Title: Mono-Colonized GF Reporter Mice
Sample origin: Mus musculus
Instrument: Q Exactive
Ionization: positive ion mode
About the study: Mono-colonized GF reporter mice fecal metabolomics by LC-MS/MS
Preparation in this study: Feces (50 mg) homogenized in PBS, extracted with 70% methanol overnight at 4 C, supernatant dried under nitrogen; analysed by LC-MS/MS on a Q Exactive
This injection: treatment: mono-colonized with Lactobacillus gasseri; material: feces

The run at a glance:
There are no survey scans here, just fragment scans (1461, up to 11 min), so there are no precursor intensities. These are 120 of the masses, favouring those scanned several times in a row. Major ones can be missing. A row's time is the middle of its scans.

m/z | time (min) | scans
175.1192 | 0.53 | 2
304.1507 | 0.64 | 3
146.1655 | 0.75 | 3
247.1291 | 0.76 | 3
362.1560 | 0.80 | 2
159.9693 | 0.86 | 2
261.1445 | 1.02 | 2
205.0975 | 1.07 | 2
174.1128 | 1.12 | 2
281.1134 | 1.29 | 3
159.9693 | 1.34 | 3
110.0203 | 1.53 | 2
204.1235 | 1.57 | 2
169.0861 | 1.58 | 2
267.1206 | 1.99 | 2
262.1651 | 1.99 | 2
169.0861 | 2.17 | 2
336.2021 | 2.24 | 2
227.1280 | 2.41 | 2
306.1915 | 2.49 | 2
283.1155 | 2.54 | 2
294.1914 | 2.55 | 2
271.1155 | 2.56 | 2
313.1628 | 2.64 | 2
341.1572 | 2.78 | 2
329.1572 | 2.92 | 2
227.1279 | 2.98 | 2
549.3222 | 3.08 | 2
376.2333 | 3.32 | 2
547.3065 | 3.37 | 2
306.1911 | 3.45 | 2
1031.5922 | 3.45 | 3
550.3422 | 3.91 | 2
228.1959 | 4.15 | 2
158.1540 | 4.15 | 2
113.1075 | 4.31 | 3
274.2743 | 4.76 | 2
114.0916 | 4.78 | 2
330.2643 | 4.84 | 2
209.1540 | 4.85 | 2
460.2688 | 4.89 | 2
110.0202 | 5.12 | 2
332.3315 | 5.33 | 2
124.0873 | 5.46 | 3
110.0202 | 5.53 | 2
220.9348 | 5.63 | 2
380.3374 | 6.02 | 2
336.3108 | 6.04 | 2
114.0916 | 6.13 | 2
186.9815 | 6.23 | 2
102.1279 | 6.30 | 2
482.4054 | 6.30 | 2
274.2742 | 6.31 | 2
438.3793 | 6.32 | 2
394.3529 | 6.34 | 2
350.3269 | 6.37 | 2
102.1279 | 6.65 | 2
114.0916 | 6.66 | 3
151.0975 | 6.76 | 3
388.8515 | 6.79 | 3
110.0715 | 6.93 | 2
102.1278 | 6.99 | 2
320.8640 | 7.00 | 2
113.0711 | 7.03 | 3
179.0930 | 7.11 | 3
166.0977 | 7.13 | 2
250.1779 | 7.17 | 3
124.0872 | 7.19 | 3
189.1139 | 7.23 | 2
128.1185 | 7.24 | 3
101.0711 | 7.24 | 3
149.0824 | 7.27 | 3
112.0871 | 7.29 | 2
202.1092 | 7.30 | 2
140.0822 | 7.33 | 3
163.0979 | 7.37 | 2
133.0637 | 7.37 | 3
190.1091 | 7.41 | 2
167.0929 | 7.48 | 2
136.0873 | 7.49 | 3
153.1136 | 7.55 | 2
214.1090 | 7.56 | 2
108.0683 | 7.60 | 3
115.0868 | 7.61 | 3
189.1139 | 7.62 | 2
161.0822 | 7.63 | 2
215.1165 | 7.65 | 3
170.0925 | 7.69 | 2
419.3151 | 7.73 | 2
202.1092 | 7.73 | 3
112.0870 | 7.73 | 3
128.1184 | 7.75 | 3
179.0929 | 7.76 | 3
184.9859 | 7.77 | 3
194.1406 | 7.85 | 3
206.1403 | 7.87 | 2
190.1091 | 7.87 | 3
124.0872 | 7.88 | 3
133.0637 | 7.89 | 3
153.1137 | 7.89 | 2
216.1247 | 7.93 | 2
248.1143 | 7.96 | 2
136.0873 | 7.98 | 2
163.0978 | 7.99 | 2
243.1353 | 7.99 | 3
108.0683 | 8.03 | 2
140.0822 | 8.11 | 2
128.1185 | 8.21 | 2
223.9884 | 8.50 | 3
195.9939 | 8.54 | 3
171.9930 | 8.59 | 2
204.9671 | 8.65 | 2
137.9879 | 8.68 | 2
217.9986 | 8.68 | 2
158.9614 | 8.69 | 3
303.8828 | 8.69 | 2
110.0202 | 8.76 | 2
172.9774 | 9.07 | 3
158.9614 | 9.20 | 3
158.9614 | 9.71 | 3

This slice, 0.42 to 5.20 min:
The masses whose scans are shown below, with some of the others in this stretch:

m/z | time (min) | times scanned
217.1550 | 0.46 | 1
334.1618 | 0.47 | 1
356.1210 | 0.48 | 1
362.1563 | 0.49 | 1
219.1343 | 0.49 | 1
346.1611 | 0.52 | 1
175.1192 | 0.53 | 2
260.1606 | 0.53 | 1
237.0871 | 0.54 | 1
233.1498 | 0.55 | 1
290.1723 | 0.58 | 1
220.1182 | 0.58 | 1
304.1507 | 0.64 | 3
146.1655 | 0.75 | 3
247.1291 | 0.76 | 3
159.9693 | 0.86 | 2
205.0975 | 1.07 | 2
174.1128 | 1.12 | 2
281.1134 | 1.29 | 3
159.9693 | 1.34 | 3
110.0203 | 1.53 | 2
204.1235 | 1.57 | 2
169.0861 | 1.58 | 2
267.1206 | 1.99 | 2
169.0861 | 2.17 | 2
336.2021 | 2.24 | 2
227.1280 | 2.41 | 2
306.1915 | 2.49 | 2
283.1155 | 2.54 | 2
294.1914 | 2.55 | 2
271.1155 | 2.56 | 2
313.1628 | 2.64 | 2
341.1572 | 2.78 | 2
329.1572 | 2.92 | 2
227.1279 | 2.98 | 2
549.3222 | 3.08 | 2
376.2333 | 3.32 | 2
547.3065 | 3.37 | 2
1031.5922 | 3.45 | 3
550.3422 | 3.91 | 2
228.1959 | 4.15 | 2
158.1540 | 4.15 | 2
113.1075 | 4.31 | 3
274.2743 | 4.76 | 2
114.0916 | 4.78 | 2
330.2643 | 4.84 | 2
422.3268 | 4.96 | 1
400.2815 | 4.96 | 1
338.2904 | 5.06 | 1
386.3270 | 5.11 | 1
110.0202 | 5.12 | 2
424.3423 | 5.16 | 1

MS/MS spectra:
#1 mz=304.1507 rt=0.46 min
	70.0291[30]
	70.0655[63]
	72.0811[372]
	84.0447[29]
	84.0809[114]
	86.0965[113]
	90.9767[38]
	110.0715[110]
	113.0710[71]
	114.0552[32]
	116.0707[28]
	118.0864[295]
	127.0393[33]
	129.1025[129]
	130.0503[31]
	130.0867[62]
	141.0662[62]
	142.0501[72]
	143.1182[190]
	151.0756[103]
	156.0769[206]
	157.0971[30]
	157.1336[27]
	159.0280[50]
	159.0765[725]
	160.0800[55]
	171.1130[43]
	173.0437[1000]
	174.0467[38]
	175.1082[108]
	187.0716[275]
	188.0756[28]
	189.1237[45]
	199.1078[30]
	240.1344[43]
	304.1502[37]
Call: Likely formula C12H21N3O6 ([M+H]+, ion C12H22N3O6+). Confidence 0.97.
Peak assignments:
- 304.1502: C12H22N3O6+ precursor
- 240.1344: C11H18N3O3+
- 189.1237: C8H17N2O3+
- 187.0716: C7H11N2O4+
- 175.1082: C7H15N2O3+
- 173.0437: C5H7N3O4+•
- 171.1130: C8H15N2O2+
- 159.0765: C6H11N2O3+
- 156.0769: C6H10N3O2+
- 151.0756: C9H11O2+
- 143.1182: C7H15N2O+
- 142.0501: C6H8NO3+
- 141.0662: C6H9N2O2+
- 130.0867: C6H12NO2+
- 129.1025: C6H13N2O+
- 118.0864: C5H12NO2+
- 113.0710: C5H9N2O+
- 110.0715: C5H8N3+
- 86.0965: C5H12N+
- 84.0809: C5H10N+
- 72.0811: C4H10N+
- 70.0655: C4H8N+

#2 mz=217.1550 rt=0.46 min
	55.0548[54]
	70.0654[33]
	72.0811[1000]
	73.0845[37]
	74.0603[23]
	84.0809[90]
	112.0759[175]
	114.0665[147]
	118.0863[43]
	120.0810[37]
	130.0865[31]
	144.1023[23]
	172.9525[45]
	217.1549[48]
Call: [M+H]+ of C10H20N2O3. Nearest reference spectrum Valylvaline, NC(C(=O)NC(C(=O)O)C(C)C)C(C)C; the fit is partial, so an isomer is as likely. (Carboxylic acids and derivatives).
Peak assignments:
- 217.1549: C10H21N2O3+ precursor
- 118.0863: C5H12NO2+
- 72.0811: C4H10N+
- 70.0654: C4H8N+
- 55.0548: C4H7+

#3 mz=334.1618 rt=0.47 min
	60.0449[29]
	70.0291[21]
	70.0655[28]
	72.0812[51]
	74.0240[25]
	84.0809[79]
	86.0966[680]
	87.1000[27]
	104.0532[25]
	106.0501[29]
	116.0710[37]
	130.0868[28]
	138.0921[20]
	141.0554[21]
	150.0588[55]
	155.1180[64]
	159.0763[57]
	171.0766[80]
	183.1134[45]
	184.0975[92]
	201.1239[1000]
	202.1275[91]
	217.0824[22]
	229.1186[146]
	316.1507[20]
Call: Likely formula C13H23N3O7 ([M+H]+, ion C13H24N3O7+). Confidence 0.98.
Peak assignments:
- 229.1186: C10H17N2O4+
- 201.1239: C9H17N2O3+
- 184.0975: C9H14NO3+
- 183.1134: C9H15N2O2+
- 171.0766: C7H11N2O3+
- 159.0763: C6H11N2O3+
- 155.1180: C8H15N2O+
- 86.0966: C5H12N+
- 84.0809: C5H10N+
- 72.0812: C4H10N+

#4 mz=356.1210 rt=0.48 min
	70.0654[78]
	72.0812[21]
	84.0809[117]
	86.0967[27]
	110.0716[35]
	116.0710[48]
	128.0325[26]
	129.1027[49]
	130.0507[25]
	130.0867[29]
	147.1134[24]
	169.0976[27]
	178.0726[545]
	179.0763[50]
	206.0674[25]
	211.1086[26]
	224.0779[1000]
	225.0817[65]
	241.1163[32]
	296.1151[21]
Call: Likely formula C13H17N5O7 ([M+H]+, ion C13H18N5O7+). Confidence 0.97. Class: Purine nucleosides.
Peak assignments:
- 224.0779: C8H10N5O3+
- 178.0726: C7H8N5O+
- 129.1027: C6H13N2O+
- 116.0710: C5H10NO2+
- 84.0809: C5H10N+
- 70.0654: C4H8N+
Chance of each structure for C13H17N5O7 [M+H]+:
- CC(Nc1nc(O)c2ncn(C3OC(CO)C(O)C3O)c2n1)C(=O)O: 39%
- CC(C(=O)O)C12N=CN(C3OC(CO)C(O)C3O)C1=NC(=N)NC2=O: 4%
- something else: 57%

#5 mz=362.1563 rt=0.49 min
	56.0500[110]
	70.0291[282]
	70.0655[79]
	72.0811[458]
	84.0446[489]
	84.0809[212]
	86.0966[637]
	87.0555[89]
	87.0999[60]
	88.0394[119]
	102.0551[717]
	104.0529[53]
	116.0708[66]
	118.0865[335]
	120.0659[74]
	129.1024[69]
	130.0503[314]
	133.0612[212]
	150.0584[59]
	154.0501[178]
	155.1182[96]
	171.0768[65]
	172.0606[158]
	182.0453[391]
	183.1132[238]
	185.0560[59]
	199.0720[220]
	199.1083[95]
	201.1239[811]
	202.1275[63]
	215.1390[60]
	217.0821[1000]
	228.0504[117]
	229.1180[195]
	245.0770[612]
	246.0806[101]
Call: Likely formula C14H23N3O8 ([M+H]+, ion C14H24N3O8+). Confidence 1.00.
Peak assignments:
- 245.0770: C9H13N2O6+
- 229.1180: C10H17N2O4+
- 228.0504: C9H10NO6+
- 217.0821: C8H13N2O5+
- 215.1390: C10H19N2O3+
- 201.1239: C9H17N2O3+
- 199.1083: C9H15N2O3+
- 199.0720: C8H11N2O4+
- 185.0560: C7H9N2O4+
- 183.1132: C9H15N2O2+
- 182.0453: C8H8NO4+
- 172.0606: C7H10NO4+
- 171.0768: C7H11N2O3+
- 155.1182: C8H15N2O+
- 154.0501: C7H8NO3+
- 133.0612: C4H9N2O3+
- 130.0503: C5H8NO3+
- 129.1024: C6H13N2O+
- 120.0659: C4H10NO3+
- 118.0865: C5H12NO2+
- 116.0708: C5H10NO2+
- 102.0551: C4H8NO2+
- 88.0394: C3H6NO2+
- 87.0555: C3H7N2O+
- 86.0966: C5H12N+
- 84.0809: C5H10N+
- 84.0446: C4H6NO+
- 72.0811: C4H10N+
- 70.0655: C4H8N+
- 70.0291: C3H4NO+
- 56.0500: C3H6N+
Chance of each structure for C14H23N3O8 [M+H]+:
- Asp-Glu-Val, CC(C)C(NC(=O)C(CCC(=O)O)NC(=O)C(N)CC(=O)O)C(=O)O: 45%
- something else: 55%

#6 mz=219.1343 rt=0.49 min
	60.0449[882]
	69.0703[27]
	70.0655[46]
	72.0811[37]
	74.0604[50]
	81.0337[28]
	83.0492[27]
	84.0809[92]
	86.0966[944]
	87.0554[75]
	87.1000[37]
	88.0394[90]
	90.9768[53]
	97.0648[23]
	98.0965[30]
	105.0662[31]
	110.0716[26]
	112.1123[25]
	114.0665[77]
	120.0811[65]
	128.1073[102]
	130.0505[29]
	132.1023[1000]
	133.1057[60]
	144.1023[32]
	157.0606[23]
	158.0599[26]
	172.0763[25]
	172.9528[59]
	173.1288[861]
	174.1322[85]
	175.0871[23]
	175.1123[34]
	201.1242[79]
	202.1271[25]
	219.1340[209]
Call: Putatively Serylleucine (C9H18N2O4, [M+H]+): CC(C)CC(NC(=O)C(N)CO)C(=O)O Could also be Ser-Ile (CCC(C)C(NC(=O)C(N)CO)C(=O)O). Compound class: Carboxylic acids and derivatives.
Peak assignments:
- 219.1340: C9H19N2O4+ precursor
- 201.1242: C9H17N2O3+
- 173.1288: C8H17N2O2+
- 144.1023: C7H14NO2+
- 132.1023: C6H14NO2+
- 128.1073: C7H14NO+
- 105.0662: C3H9N2O2+
- 87.0554: C3H7N2O+
- 86.0966: C5H12N+
- 84.0809: C5H10N+
- 74.0604: C3H8NO+
- 72.0811: C4H10N+
- 70.0655: C4H8N+
- 69.0703: C5H9+
- 60.0449: C2H6NO+

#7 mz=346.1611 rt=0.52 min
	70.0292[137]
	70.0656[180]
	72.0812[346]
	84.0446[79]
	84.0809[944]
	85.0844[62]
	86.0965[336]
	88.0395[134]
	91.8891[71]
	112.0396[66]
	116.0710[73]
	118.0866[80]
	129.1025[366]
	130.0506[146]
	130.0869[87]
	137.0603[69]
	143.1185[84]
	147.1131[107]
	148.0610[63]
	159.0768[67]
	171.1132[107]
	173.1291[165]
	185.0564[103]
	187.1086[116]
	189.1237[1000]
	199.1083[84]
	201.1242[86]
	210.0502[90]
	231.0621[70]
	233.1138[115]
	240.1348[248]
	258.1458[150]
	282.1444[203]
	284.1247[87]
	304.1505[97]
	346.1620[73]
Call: Likely formula C14H23N3O7 ([M+H]+, ion C14H24N3O7+). Confidence 0.99.
Peak assignments:
- 346.1620: C14H24N3O7+ precursor
- 304.1505: C12H22N3O6+
- 284.1247: C12H18N3O5+
- 282.1444: C13H20N3O4+
- 258.1458: C11H20N3O4+
- 240.1348: C11H18N3O3+
- 233.1138: C9H17N2O5+
- 231.0621: C8H11N2O6+
- 201.1242: C9H17N2O3+
- 199.1083: C9H15N2O3+
- 189.1237: C8H17N2O3+
- 187.1086: C8H15N2O3+
- 185.0564: C7H9N2O4+
- 173.1291: C8H17N2O2+
- 171.1132: C8H15N2O2+
- 159.0768: C6H11N2O3+
- 148.0610: C5H10NO4+
- 147.1131: C6H15N2O2+
- 143.1185: C7H15N2O+
- 137.0603: C8H9O2+
- 130.0869: C6H12NO2+
- 130.0506: C5H8NO3+
- 129.1025: C6H13N2O+
- 118.0866: C5H12NO2+
- 116.0710: C5H10NO2+
- 112.0396: C5H6NO2+
- 88.0395: C3H6NO2+
- 86.0965: C5H12N+
- 84.0809: C5H10N+
- 84.0446: C4H6NO+
- 72.0812: C4H10N+
- 70.0656: C4H8N+
- 70.0292: C3H4NO+
Chance of each structure for C14H23N3O7 [M+H]+:
- CC(=O)NCCCCC(NC(=O)C(CC(=O)O)NC(C)=O)C(=O)O (in silico): 15%
- something else: 85%

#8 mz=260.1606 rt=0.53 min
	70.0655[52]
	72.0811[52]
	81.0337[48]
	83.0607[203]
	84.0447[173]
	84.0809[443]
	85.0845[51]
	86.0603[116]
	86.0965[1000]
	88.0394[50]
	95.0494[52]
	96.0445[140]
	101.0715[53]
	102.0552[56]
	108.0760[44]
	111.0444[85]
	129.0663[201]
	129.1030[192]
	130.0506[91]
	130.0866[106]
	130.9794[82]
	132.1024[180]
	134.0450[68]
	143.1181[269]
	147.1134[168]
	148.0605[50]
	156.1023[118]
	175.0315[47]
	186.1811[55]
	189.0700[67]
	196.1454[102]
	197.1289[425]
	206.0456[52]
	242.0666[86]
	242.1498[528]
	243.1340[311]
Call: Likely formula C11H21N3O4 ([M+H]+, ion C11H22N3O4+). Confidence 0.95. Class: Carboxylic acids and derivatives.
Peak assignments:
- 243.1340: C11H19N2O4+
- 242.1498: C11H20N3O3+
- 197.1289: C10H17N2O2+
- 196.1454: C10H18N3O+
- 156.1023: C8H14NO2+
- 148.0605: C5H10NO4+
- 147.1134: C6H15N2O2+
- 143.1181: C7H15N2O+
- 134.0450: C4H8NO4+
- 132.1024: C6H14NO2+
- 130.0866: C6H12NO2+
- 130.0506: C5H8NO3+
- 129.1030: C6H13N2O+
- 129.0663: C5H9N2O2+
- 111.0444: C6H7O2+
- 102.0552: C4H8NO2+
- 101.0715: C4H9N2O+
- 96.0445: C5H6NO+
- 95.0494: C6H7O+
- 88.0394: C3H6NO2+
- 86.0965: C5H12N+
- 86.0603: C4H8NO+
- 84.0809: C5H10N+
- 84.0447: C4H6NO+
- 83.0607: C4H7N2+
- 81.0337: C5H5O+
- 72.0811: C4H10N+
- 70.0655: C4H8N+
Chance of each structure for C11H21N3O4 [M+H]+:
- Gln-Ile, CCC(C)C(NC(=O)C(N)CCC(N)=O)C(=O)O: 7%
- Gln-Leu, CC(C)CC(NC(=O)C(N)CCC(N)=O)C(=O)O: 6%
- something else: 87%

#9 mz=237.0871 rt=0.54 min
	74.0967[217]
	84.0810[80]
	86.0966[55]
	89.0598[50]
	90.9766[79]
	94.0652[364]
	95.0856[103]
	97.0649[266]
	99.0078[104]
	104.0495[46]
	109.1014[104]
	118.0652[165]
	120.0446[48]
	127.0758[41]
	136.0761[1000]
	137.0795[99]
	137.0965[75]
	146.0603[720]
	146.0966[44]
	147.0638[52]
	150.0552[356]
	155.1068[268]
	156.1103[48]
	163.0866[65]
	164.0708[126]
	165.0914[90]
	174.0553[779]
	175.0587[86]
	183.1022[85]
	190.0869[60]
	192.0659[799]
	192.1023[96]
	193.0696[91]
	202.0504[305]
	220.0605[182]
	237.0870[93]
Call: Formula C11H12N2O4, ion [M+H]+. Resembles Formylkynurenine (NC(CC(=O)c1ccccc1NC=O)C(=O)O) but not peak for peak; possibly an isomer. Belongs to Organic oxygen compounds / Organooxygen compounds.
Peak assignments:
- 237.0870: C11H13N2O4+ precursor
- 220.0605: C11H10NO4+
- 202.0504: C11H8NO3+
- 192.0659: C10H10NO3+
- 174.0553: C10H8NO2+
- 164.0708: C9H10NO2+
- 163.0866: C9H11N2O+
- 150.0552: C8H8NO2+
- 146.0603: C9H8NO+
- 136.0761: C8H10NO+
- 120.0446: C7H6NO+
- 118.0652: C8H8N+
- 104.0495: C7H6N+
- 99.0078: C4H3O3+
- 94.0652: C6H8N+
- 84.0810: C5H10N+

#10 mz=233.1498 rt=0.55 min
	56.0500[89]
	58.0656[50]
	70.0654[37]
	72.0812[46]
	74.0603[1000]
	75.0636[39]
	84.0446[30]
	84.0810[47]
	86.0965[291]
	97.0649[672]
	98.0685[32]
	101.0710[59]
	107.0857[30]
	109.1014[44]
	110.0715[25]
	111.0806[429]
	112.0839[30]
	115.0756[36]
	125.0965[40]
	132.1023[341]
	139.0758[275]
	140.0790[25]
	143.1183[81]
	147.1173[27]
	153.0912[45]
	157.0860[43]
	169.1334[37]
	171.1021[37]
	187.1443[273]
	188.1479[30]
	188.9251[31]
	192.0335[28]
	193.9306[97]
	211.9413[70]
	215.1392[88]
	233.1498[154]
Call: Likely formula C10H20N2O4 ([M+H]+, ion C10H21N2O4+). Confidence 0.98. Class: Carboxylic acids and derivatives.
Peak assignments:
- 233.1498: C10H21N2O4+ precursor
- 215.1392: C10H19N2O3+
- 187.1443: C9H19N2O2+
- 157.0860: C8H13O3+
- 153.0912: C9H13O2+
- 143.1183: C7H15N2O+
- 139.0758: C8H11O2+
- 132.1023: C6H14NO2+
- 111.0806: C7H11O+
- 109.1014: C8H13+
- 101.0710: C4H9N2O+
- 97.0649: C6H9O+
- 86.0965: C5H12N+
- 84.0810: C5H10N+
- 74.0603: C3H8NO+
- 72.0812: C4H10N+
- 58.0656: C3H8N+
- 56.0500: C3H6N+
Chance of each structure for C10H20N2O4 [M+H]+:
- Thr-Ile, CCC(C)C(NC(=O)C(N)C(C)O)C(=O)O: 7%
- Threonylleucine, CC(C)CC(NC(=O)C(N)C(C)O)C(=O)O: 6%
- something else: 87%

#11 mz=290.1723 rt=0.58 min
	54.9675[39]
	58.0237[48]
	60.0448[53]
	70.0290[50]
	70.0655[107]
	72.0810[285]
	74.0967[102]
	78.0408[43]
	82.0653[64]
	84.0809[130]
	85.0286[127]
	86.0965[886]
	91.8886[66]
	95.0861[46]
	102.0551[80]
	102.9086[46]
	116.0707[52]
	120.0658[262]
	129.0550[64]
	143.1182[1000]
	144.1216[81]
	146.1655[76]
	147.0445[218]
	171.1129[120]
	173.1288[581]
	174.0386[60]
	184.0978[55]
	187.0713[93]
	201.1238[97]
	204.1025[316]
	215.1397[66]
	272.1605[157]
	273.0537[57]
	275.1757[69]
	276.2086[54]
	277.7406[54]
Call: Likely formula C12H23N3O5 ([M+H]+, ion C12H24N3O5+). Confidence 0.91.
Peak assignments:
- 272.1605: C12H22N3O4+
- 215.1397: C10H19N2O3+
- 201.1238: C9H17N2O3+
- 187.0713: C7H11N2O4+
- 184.0978: C9H14NO3+
- 173.1288: C8H17N2O2+
- 171.1129: C8H15N2O2+
- 147.0445: C9H7O2+
- 146.1655: C7H20N3+
- 143.1182: C7H15N2O+
- 129.0550: C6H9O3+
- 120.0658: C4H10NO3+
- 116.0707: C5H10NO2+
- 102.0551: C4H8NO2+
- 95.0861: C7H11+
- 86.0965: C5H12N+
- 85.0286: C4H5O2+
- 84.0809: C5H10N+
- 82.0653: C5H8N+
- 74.0967: C4H12N+
- 72.0810: C4H10N+
- 70.0655: C4H8N+
- 70.0290: C3H4NO+
- 60.0448: C2H6NO+
Chance of each structure for C12H23N3O5 [M+H]+:
- Leu-Ser-Ala, CC(C)CC(N)C(=O)NC(CO)C(=O)NC(C)C(=O)O: 8%
- Ser-Leu-Ala, CC(C)CC(NC(=O)C(N)CO)C(=O)NC(C)C(=O)O: 7%
- Gly-Leu-Thr, CC(C)CC(NC(=O)CN)C(=O)NC(C(=O)O)C(C)O: 6%
- something else: 79%

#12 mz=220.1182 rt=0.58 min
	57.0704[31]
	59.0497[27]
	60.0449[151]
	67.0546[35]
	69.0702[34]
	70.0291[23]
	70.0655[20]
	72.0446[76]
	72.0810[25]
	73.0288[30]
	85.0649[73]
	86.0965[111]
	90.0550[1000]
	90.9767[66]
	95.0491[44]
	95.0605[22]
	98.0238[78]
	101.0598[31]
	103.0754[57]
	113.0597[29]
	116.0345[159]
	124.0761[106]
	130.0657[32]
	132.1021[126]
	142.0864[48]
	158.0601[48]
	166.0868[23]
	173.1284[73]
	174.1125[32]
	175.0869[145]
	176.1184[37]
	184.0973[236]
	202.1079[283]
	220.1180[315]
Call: Tentative: pantothenic acid (C9H17NO5, [M+H]+), C(C)(C)(CO)C(O)C(=O)NCCC(=O)O, or a close isomer. Compound class: Organic oxygen compounds / Organooxygen compounds.
Peak assignments:
- 220.1180: C9H18NO5+ precursor
- 202.1079: C9H16NO4+
- 184.0973: C9H14NO3+
- 174.1125: C8H16NO3+
- 166.0868: C9H12NO2+
- 142.0864: C7H12NO2+
- 124.0761: C7H10NO+
- 116.0345: C4H6NO3+
- 113.0597: C6H9O2+
- 103.0754: C5H11O2+
- 98.0238: C4H4NO2+
- 95.0491: C6H7O+
- 90.0550: C3H8NO2+
- 86.0965: C5H12N+
- 85.0649: C5H9O+
- 73.0288: C3H5O2+
- 72.0446: C3H6NO+
- 70.0291: C3H4NO+
- 69.0702: C5H9+
- 67.0546: C5H7+
- 59.0497: C3H7O+
- 57.0704: C4H9+

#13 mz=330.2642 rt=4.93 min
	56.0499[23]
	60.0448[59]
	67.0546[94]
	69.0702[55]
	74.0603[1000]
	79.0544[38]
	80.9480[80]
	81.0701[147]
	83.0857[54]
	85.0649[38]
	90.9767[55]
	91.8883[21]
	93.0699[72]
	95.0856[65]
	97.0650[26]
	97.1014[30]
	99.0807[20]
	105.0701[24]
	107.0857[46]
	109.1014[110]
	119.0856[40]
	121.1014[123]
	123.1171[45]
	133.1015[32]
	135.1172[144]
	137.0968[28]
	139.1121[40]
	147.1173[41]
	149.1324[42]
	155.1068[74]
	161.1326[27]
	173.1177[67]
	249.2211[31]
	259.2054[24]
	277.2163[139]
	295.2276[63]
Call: Composition C18H36NO4+; not identified further. Confidence 1.00.
Peak assignments:
- 295.2276: C18H31O3+
- 277.2163: C18H29O2+
- 173.1177: C9H17O3+
- 155.1068: C9H15O2+
- 149.1324: C11H17+
- 147.1173: C11H15+
- 139.1121: C9H15O+
- 135.1172: C10H15+
- 123.1171: C9H15+
- 121.1014: C9H13+
- 119.0856: C9H11+
- 109.1014: C8H13+
- 107.0857: C8H11+
- 95.0856: C7H11+
- 93.0699: C7H9+
- 83.0857: C6H11+
- 81.0701: C6H9+
- 69.0702: C5H9+
- 67.0546: C5H7+

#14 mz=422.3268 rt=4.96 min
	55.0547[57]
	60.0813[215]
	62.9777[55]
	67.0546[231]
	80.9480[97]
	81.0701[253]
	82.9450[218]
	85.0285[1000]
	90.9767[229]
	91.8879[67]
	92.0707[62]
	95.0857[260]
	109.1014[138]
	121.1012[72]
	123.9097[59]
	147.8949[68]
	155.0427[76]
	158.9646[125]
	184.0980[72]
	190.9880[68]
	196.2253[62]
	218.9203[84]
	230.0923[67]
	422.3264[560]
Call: Composition C25H44NO4+; not identified further. Confidence 1.00. Class: Fatty Acyls.
Peak assignments:
- 422.3264: C25H44NO4+ precursor
- 184.0980: C9H14NO3+
- 121.1012: C9H13+
- 109.1014: C8H13+
- 95.0857: C7H11+
- 92.0707: C3H10NO2+
- 85.0285: C4H5O2+
- 81.0701: C6H9+
- 67.0546: C5H7+
- 60.0813: C3H10N+
- 55.0547: C4H7+

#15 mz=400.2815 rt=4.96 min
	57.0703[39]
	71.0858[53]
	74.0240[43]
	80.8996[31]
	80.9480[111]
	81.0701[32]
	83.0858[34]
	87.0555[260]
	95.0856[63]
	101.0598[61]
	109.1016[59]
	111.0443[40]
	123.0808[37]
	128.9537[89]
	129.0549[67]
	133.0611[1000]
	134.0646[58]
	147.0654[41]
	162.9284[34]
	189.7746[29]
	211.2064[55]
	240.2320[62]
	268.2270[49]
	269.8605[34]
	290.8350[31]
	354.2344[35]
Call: Likely formula C20H37N3O5 ([M+H]+, ion C20H38N3O5+). Confidence 0.95. Class: Carboxylic acids and derivatives.
Peak assignments:
- 268.2270: C16H30NO2+
- 240.2320: C15H30NO+
- 211.2064: C14H27O+
- 147.0654: C6H11O4+
- 133.0611: C4H9N2O3+
- 129.0549: C6H9O3+
- 111.0443: C6H7O2+
- 109.1016: C8H13+
- 101.0598: C5H9O2+
- 95.0856: C7H11+
- 87.0555: C3H7N2O+
- 74.0240: C2H4NO2+
- 71.0858: C5H11+
Chance of each structure for C20H37N3O5 [M+H]+:
- CCCCCCCCCCCCCC(=O)NCC(=O)NC(CC(N)=O)C(=O)O: 44%
- CCCCCCCCCCCCCC(=O)NC(CC(N)=O)C(=O)NCC(=O)O (in silico): 6%
- something else: 50%

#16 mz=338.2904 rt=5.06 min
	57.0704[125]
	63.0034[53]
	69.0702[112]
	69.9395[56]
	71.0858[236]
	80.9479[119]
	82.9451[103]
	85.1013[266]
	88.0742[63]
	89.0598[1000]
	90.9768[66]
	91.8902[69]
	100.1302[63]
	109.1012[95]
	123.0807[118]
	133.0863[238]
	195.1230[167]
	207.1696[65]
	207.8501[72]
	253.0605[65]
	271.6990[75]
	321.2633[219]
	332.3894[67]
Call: Likely formula C17H36O5 ([M+NH4]+, ion C17H40NO5+). Confidence 0.95. Class: Organooxygen compounds.
Peak assignments:
- 321.2633: C17H37O5+
- 195.1230: C8H19O5+
- 123.0807: C8H11O+
- 109.1012: C8H13+
- 85.1013: C6H13+
- 71.0858: C5H11+
- 69.0702: C5H9+
- 57.0704: C4H9+
Chance of each structure for C17H36O5 [M+NH4]+:
- 2-[2-[2-(2-nonoxyethoxy)ethoxy]ethoxy]ethanol, CCCCCCCCCOCCOCCOCCOCCO: 29%
- 2-[2-[2-[2-(7-methyloctoxy)ethoxy]ethoxy]ethoxy]ethanol, CC(C)CCCCCCOCCOCCOCCOCCO: 18%
- 2-[2-[2-[2-(6-methyloctoxy)ethoxy]ethoxy]ethoxy]ethanol, CCC(C)CCCCCOCCOCCOCCOCCO: 9%
- something else: 44%

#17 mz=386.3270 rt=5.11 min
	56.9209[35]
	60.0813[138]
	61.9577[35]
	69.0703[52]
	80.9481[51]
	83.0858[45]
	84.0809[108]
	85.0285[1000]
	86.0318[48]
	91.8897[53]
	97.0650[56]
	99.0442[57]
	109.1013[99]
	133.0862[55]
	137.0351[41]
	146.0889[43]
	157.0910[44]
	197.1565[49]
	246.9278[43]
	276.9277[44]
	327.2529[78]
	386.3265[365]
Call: acylcarnitine; CAR 15:0; C22H43NO4; [M+H]+. Branching and the place of the chain on the backbone are not determined.
Peak assignments:
- 386.3265: C22H44NO4+ precursor
- 327.2529: C19H35O4+
- 109.1013: C8H13+
- 99.0442: C5H7O2+
- 97.0650: C6H9O+
- 85.0285: C4H5O2+
- 84.0809: C5H10N+
- 83.0858: C6H11+
- 69.0703: C5H9+
- 60.0813: C3H10N+

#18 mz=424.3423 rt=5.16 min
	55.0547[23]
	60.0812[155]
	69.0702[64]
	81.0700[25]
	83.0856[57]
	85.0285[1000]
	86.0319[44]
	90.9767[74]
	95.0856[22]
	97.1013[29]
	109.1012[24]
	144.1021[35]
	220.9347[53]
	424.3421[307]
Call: Composition C25H46NO4+; not identified further. Confidence 1.00. Class: Fatty Acyls.
Peak assignments:
- 424.3421: C25H46NO4+ precursor
- 85.0285: C4H5O2+
- 83.0856: C6H11+
- 69.0702: C5H9+
- 60.0812: C3H10N+

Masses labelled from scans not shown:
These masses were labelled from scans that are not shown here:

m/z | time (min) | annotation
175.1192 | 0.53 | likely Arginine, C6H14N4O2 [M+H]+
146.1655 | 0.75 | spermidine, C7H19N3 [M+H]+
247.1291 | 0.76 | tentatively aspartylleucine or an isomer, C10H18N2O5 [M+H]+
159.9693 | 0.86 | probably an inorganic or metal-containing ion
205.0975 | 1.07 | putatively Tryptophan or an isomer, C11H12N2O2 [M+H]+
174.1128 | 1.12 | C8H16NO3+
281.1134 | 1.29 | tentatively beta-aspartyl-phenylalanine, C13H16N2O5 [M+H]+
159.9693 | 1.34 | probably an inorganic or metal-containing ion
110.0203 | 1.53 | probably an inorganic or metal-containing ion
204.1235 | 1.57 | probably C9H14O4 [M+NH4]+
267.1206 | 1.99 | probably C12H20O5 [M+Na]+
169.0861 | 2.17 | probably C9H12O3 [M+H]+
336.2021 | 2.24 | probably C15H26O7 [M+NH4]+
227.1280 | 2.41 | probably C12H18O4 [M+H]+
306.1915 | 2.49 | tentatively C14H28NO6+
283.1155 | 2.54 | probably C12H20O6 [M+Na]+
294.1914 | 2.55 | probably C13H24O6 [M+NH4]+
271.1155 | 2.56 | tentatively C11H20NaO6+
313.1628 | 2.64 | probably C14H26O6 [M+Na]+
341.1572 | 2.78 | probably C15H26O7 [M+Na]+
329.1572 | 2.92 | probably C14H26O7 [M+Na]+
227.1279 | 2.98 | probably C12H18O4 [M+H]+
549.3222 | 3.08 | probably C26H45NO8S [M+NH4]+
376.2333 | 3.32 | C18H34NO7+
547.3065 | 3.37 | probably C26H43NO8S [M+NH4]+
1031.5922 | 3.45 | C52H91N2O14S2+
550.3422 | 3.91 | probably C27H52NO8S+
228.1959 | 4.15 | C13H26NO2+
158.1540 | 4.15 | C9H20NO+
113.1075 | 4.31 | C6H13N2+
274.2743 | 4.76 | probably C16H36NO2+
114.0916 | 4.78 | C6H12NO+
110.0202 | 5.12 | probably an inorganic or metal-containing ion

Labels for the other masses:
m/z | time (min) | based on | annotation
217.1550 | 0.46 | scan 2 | tentatively Valylvaline or an isomer, C10H20N2O3 [M+H]+
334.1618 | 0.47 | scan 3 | probably C13H23N3O7 [M+H]+
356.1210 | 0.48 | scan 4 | probably C13H17N5O7 [M+H]+
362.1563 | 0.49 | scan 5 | probably C14H23N3O8 [M+H]+
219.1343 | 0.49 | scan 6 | putatively Serylleucine or an isomer, C9H18N2O4 [M+H]+
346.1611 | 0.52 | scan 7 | probably C14H23N3O7 [M+H]+
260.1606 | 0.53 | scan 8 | probably C11H21N3O4 [M+H]+
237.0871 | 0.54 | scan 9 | tentatively Formylkynurenine or an isomer, C11H12N2O4 [M+H]+
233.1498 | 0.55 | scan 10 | probably C10H20N2O4 [M+H]+
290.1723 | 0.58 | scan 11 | probably C12H23N3O5 [M+H]+
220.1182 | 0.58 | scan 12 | tentatively pantothenic acid or an isomer, C9H17NO5 [M+H]+
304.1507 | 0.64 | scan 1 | probably C12H21N3O6 [M+H]+
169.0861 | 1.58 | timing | probably [M+H-H2O]+ of the molecule that gives 204.1235 (C9H14O4)
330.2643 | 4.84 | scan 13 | C18H36NO4+
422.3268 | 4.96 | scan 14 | C25H44NO4+
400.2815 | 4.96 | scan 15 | probably C20H37N3O5 [M+H]+
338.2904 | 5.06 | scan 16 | probably C17H36O5 [M+NH4]+
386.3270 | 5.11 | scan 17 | CAR 15:0, C22H43NO4 [M+H]+
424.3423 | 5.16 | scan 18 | C25H46NO4+

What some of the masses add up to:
- At 1.57 min, 2 masses probably come from one molecule, C9H14O4: 204.1235 [M+NH4]+ and 169.0861 [M+H-H2O]+.